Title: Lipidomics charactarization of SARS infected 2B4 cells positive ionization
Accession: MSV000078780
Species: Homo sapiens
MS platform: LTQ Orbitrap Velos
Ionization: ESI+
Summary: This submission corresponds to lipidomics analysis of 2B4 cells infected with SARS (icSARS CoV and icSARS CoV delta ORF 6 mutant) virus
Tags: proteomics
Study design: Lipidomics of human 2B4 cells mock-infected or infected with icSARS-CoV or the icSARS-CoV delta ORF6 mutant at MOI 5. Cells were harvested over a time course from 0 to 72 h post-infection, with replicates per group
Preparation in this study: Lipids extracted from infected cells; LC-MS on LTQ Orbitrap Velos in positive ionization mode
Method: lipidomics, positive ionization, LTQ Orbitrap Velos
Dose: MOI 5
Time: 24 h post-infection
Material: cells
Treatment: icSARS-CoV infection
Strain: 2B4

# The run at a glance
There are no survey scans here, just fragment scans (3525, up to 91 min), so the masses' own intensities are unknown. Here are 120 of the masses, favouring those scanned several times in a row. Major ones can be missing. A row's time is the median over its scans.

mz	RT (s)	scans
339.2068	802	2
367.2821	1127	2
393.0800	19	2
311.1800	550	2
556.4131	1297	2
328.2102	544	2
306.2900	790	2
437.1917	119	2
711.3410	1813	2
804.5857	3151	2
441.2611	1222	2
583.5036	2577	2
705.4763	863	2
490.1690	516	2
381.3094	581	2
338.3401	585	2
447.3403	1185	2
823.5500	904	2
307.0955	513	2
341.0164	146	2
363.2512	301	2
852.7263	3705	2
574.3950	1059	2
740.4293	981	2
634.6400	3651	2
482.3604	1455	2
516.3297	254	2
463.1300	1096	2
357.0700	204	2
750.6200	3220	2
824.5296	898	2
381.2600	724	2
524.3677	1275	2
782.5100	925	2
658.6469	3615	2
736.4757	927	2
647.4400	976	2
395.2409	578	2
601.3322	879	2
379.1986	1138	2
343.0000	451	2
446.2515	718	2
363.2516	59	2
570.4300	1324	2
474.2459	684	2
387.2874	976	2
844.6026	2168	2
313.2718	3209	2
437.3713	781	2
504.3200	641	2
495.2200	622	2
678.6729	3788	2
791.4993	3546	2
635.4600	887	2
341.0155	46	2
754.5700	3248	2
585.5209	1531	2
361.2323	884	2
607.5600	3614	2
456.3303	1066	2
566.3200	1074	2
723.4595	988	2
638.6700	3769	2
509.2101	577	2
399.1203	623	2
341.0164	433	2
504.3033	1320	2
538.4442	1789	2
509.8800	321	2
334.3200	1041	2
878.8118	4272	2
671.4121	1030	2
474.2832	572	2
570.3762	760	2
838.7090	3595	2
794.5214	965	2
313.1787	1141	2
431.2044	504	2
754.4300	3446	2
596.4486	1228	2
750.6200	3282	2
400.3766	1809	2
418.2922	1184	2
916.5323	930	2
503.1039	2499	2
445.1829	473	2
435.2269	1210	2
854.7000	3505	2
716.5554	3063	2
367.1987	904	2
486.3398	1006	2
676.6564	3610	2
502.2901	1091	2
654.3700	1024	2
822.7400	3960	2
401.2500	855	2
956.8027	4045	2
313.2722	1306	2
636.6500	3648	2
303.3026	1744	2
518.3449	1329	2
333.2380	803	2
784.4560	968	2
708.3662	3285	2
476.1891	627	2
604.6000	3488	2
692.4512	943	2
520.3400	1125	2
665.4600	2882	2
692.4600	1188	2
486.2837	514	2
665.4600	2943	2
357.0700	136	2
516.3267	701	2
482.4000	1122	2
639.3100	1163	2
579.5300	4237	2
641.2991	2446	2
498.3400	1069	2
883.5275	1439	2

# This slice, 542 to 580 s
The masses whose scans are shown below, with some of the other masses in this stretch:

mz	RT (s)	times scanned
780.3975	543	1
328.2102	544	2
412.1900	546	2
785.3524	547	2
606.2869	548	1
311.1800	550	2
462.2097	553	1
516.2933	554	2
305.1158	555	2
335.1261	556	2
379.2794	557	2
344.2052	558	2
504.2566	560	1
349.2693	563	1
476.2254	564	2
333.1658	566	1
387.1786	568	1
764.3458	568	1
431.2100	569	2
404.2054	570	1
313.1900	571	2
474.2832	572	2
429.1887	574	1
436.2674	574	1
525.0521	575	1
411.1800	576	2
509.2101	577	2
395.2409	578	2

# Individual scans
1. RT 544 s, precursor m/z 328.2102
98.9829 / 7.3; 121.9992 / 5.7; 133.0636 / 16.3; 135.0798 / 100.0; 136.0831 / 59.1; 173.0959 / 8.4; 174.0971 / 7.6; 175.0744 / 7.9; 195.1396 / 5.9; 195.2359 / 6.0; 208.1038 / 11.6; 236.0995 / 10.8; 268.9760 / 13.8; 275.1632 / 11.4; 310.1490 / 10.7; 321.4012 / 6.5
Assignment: Tentative composition C17H30NO5+.
Peak assignments:
- 133.0636 C9H9O+
- 135.0798 C9H11O+
- 173.0959 C12H13O+
- 175.0744 C11H11O2+
- 275.1632 C17H23O3+ loss of 2 H2O + NH3

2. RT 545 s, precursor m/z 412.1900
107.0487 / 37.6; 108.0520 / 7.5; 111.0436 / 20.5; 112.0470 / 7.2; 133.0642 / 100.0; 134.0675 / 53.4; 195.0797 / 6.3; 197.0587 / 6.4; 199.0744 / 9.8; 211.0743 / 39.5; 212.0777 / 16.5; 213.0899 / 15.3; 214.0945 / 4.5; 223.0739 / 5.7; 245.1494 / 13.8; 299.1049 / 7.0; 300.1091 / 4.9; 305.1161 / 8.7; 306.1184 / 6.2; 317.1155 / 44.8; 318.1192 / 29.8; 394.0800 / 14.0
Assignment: Low-mass fragments fit 111.0436 C6H7O2+, 107.0487 C7H7O+.

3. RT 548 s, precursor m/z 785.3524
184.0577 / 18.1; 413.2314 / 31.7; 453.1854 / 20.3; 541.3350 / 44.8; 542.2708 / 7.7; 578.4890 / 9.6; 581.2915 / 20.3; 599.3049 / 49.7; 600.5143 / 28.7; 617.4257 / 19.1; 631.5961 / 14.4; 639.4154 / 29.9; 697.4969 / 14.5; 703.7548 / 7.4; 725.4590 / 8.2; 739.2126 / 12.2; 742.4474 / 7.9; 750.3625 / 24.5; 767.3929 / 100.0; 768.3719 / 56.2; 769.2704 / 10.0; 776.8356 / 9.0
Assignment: Composition C36H58NaO17+; not identified further. This scan alone may not settle the call.

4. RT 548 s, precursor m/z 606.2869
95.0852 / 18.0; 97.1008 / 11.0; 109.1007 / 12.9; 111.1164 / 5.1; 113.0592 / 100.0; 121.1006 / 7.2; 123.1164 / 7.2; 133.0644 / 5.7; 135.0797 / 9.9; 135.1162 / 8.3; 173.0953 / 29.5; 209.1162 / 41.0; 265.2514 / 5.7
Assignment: C31H44NO11+; most likely C31H40O11 as [M+NH4]+. No structure assigned. Class: Benzene and substituted derivatives.
Peak assignments:
- 95.0852 C7H11+
- 97.1008 C7H13+
- 109.1007 C8H13+
- 111.1164 C8H15+
- 113.0592 C6H9O2+
- 121.1006 C9H13+
- 123.1164 C9H15+
- 133.0644 C9H9O+
- 135.0797 C9H11O+
- 135.1162 C10H15+
- 173.0953 C12H13O+
- 209.1162 C12H17O3+
- 265.2514 C18H33O+

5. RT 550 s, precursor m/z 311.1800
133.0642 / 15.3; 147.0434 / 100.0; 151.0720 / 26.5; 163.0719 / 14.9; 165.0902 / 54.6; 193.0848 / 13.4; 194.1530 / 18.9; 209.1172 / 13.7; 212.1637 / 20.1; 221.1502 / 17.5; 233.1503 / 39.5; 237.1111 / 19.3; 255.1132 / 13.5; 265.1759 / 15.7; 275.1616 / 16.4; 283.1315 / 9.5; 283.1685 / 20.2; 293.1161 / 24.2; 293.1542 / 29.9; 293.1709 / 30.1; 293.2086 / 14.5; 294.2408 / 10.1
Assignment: Losses from the precursor: H2O to 293.1709, CH2O2 to 265.1759.

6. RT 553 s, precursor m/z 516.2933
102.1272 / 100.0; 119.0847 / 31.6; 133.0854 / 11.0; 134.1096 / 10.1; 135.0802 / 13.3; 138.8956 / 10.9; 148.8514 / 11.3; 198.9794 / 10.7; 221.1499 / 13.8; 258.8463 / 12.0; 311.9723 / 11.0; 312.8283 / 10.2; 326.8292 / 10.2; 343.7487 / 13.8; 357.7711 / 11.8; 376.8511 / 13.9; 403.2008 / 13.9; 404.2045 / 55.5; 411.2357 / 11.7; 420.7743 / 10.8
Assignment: Low-mass fragments fit 135.0802 C9H11O+, 133.0854 C6H13O3+, 119.0847 C9H11+, 102.1272 C6H16N+.

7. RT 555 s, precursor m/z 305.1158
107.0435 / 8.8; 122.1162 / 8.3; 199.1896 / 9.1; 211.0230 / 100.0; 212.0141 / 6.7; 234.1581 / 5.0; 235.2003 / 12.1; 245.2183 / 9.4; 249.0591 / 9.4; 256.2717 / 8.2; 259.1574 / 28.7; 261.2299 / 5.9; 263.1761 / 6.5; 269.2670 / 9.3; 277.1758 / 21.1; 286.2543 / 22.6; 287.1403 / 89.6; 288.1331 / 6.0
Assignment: Composition C20H17O3+; not identified further. This scan alone may not settle the call. Much of the strong signal is not assigned to this ion.

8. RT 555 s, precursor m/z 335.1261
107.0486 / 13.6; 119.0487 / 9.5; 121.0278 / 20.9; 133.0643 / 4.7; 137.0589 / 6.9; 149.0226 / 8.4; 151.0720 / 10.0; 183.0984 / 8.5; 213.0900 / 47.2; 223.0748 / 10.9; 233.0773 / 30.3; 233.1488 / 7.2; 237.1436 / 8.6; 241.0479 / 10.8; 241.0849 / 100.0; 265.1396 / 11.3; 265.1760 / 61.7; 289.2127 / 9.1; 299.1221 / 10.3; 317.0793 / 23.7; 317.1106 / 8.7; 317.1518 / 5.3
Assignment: Tentative composition C21H19O4+.
Peak assignments:
- 107.0486 C7H7O+
- 119.0487 C8H7O+
- 121.0278 C7H5O2+
- 133.0643 C9H9O+
- 137.0589 C8H9O2+
- 149.0226 C8H5O3+
- 213.0900 C14H13O2+
- 223.0748 C15H11O2+
- 241.0479 C14H9O4+ loss of C7H10
- 241.0849 C15H13O3+ loss of C6H6O

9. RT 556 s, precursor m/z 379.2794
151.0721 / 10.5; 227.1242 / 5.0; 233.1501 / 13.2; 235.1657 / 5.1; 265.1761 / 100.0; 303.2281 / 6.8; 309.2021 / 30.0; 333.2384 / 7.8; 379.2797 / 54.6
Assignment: Ranked ion formulas (unconfirmed): C21H40NaO4+ 0.15.

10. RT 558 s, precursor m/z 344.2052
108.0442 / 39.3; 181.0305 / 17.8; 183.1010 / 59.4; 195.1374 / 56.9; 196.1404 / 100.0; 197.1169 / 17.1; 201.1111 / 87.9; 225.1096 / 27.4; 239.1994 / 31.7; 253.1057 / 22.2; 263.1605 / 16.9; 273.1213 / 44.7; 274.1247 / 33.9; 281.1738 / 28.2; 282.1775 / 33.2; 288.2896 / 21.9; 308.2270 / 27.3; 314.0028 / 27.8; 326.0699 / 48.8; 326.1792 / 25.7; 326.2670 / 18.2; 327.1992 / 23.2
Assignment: Tentative composition C17H30NO6+. This scan alone may not settle the call.

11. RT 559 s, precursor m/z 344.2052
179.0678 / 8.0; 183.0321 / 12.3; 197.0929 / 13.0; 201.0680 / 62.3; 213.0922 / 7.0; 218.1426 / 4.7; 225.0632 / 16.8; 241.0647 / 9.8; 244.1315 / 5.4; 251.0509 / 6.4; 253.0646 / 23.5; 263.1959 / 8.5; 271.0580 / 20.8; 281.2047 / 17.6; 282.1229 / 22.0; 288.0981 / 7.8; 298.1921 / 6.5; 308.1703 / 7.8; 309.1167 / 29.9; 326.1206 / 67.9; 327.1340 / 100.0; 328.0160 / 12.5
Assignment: Tentative composition C17H30NO6+. This scan alone may not settle the call. Much of the strong signal is not assigned to this ion.

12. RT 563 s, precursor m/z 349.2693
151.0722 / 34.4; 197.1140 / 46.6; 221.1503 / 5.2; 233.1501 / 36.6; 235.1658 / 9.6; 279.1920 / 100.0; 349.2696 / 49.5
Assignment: Ranked ion formulas (unconfirmed): C20H38NaO3+ 0.10.

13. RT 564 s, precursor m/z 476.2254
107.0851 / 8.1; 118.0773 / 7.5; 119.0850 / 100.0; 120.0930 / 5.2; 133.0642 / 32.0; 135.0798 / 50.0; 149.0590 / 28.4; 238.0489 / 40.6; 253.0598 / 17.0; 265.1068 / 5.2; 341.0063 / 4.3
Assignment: Ranked ion formulas (unconfirmed): C25H34NO8+ 0.81. If C25H34NO8+: assigned ions: 265.1068 C14H17O5+, 238.0489 C14H8NO3+, 149.0590 C9H9O2+, 135.0798 C9H11O+, 133.0642 C9H9O+, 119.0850 C9H11+, 107.0851 C8H11+.

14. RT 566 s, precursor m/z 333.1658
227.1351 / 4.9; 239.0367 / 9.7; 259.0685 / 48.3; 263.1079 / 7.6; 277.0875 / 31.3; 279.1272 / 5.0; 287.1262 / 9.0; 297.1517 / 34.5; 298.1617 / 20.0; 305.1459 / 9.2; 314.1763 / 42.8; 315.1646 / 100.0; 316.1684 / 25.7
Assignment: Tentative composition C17H26NaO5+. This scan alone may not settle the call. Much of the strong signal is not assigned to this ion.

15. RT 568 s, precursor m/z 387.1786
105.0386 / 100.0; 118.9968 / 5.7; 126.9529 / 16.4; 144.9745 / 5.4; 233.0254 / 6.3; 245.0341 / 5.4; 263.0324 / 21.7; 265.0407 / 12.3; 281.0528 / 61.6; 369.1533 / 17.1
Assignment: Tentative composition C22H27O6+. This scan alone may not settle the call. Much of the strong signal is not assigned to this ion.

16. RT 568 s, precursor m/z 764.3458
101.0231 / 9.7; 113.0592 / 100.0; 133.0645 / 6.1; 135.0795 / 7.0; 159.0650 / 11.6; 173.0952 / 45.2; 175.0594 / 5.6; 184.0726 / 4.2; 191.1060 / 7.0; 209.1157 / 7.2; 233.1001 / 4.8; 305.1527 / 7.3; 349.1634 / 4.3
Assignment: C38H54NO15+; most likely C38H50O15 as [M+NH4]+. No structure assigned.
Peak assignments:
- 101.0231 C4H5O3+
- 113.0592 C6H9O2+
- 133.0645 C9H9O+
- 135.0795 C9H11O+
- 159.0650 C7H11O4+
- 173.0952 C12H13O+
- 175.0594 C7H11O5+
- 191.1060 C12H15O2+
- 209.1157 C12H17O3+
- 233.1001 C10H17O6+
- 305.1527 C21H21O2+
- 349.1634 C19H25O6+

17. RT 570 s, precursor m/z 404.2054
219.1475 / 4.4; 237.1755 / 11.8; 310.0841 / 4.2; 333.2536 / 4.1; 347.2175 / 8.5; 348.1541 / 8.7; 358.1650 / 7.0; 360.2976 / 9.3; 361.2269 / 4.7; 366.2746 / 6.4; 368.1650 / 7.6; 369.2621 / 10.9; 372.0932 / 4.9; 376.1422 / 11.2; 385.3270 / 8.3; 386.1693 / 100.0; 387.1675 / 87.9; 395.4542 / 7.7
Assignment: Tentative composition C22H30NO6+. This scan alone may not settle the call.

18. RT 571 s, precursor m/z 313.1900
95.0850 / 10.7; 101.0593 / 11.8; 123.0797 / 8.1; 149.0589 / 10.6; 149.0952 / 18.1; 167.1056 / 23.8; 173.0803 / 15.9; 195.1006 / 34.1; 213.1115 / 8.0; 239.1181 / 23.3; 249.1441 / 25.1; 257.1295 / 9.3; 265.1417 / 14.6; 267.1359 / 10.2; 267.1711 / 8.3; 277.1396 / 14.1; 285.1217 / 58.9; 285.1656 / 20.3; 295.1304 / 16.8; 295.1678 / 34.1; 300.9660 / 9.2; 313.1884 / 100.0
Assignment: Low-mass fragments fit 149.0952 C10H13O+, 123.0797 C8H11O+, 101.0593 C5H9O2+, 95.0850 C7H11+.

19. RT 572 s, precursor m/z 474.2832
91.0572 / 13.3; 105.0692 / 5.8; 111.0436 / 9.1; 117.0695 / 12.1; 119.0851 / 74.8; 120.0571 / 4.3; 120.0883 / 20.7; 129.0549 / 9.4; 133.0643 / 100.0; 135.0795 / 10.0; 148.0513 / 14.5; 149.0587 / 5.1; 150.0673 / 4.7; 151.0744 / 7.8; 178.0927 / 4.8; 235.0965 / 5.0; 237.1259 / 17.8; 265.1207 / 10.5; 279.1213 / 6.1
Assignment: Low-mass fragments fit 135.0795 C9H11O+, 119.0851 C9H11+, 117.0695 C9H9+, 111.0436 C6H7O2+, 105.0692 C8H9+.

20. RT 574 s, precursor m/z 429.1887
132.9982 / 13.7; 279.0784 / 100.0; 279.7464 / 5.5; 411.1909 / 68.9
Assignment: Composition C24H29O7+; not identified further. This scan alone may not settle the call. Much of the strong signal is not assigned to this ion.

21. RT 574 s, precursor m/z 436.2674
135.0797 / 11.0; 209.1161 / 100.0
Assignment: [M+NH4]+ of C24H34O6, probably CC(C)OCC(O)COc1ccc(C(C)(C)c2ccc(OCC(O)CO)cc2)cc1. Class: Benzene and substituted derivatives.
Possible structures for C24H34O6 [M+NH4]+ (probability):
- CC(C)OCC(O)COc1ccc(C(C)(C)c2ccc(OCC(O)CO)cc2)cc1 78%
- something else 22%
Peak assignments:
- 135.0797 C9H11O+
- 209.1161 C12H17O3+

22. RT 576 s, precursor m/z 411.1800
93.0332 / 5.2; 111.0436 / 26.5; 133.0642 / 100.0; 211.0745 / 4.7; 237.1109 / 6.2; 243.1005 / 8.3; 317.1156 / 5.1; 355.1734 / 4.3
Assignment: C24H27O6+; most likely C24H26O6 as [M+H]+. No structure assigned.
Possible structures for C24H26O6 [M+H]+ (probability):
- CCc1ccc(C(=O)OC2COC3C(OC(=O)c4ccc(CC)cc4)COC23)cc1 49%
- something else 51%
Peak assignments:
- 93.0332 C6H5O+
- 111.0436 C6H7O2+
- 133.0642 C9H9O+
- 211.0745 C14H11O2+
- 237.1109 C13H17O4+
- 243.1005 C15H15O3+
- 317.1156 C21H17O3+

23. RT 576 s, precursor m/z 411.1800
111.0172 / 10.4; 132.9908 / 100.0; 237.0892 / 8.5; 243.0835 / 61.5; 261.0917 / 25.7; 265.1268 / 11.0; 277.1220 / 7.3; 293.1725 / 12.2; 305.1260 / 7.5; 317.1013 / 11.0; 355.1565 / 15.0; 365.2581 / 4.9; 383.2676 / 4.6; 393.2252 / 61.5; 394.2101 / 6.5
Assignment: Tentative composition C24H27O6+. This scan alone may not settle the call. Much of the strong signal is not assigned to this ion.

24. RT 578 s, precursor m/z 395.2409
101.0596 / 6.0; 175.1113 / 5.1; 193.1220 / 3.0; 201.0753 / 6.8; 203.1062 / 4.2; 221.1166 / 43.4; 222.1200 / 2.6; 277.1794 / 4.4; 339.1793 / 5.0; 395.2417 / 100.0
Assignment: Tentative composition C22H35O6+. Another ion of the same compound would help confirm this.
Peak assignments:
- 101.0596 C5H9O2+
- 175.1113 C12H15O+
- 193.1220 C12H17O2+
- 201.0753 C9H13O5+
- 203.1062 C13H15O2+
- 221.1166 C13H17O3+
- 277.1794 C17H25O3+
- 339.1793 C18H27O6+ loss of C4H8
- 395.2417 precursor

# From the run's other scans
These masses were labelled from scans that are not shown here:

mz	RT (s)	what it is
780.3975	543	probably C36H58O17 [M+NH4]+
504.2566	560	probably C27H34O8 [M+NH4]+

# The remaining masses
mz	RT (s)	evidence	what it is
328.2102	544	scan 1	tentatively C17H30NO5+
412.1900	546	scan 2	unlabelled
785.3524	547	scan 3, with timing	probably [M+Na]+ of the molecule that gives 780.3975 (C36H58O17)
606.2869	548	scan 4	probably C31H40O11 [M+NH4]+
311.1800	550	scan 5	unlabelled
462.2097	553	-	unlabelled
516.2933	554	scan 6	unlabelled
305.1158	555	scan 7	probably C20H17O3+ (the spectrum may be mixed)
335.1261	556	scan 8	tentatively C21H19O4+
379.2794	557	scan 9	unlabelled
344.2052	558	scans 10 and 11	tentatively C17H30NO6+
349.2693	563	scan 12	unlabelled
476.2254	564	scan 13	unlabelled
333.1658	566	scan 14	tentatively C17H26NaO5+ (the spectrum may be mixed)
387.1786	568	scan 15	tentatively C22H27O6+ (the spectrum may be mixed)
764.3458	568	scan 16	probably C38H50O15 [M+NH4]+
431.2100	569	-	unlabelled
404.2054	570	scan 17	tentatively C22H30NO6+
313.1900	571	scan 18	unlabelled
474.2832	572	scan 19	unlabelled
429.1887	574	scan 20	probably C24H29O7+ (the spectrum may be mixed)
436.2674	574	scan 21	likely CC(C)OCC(O)COc1ccc(C(C)(C)c2ccc(OCC(O)CO)cc2)cc1, C24H34O6 [M+NH4]+, usually a lab contaminant
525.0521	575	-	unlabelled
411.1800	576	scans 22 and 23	probably C24H26O6 [M+H]+
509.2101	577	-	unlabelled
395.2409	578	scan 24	tentatively C22H35O6+

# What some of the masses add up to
- At 543 s, 2 masses probably come from one molecule, C36H58O17: 780.3975 [M+NH4]+ and 785.3524 [M+Na]+.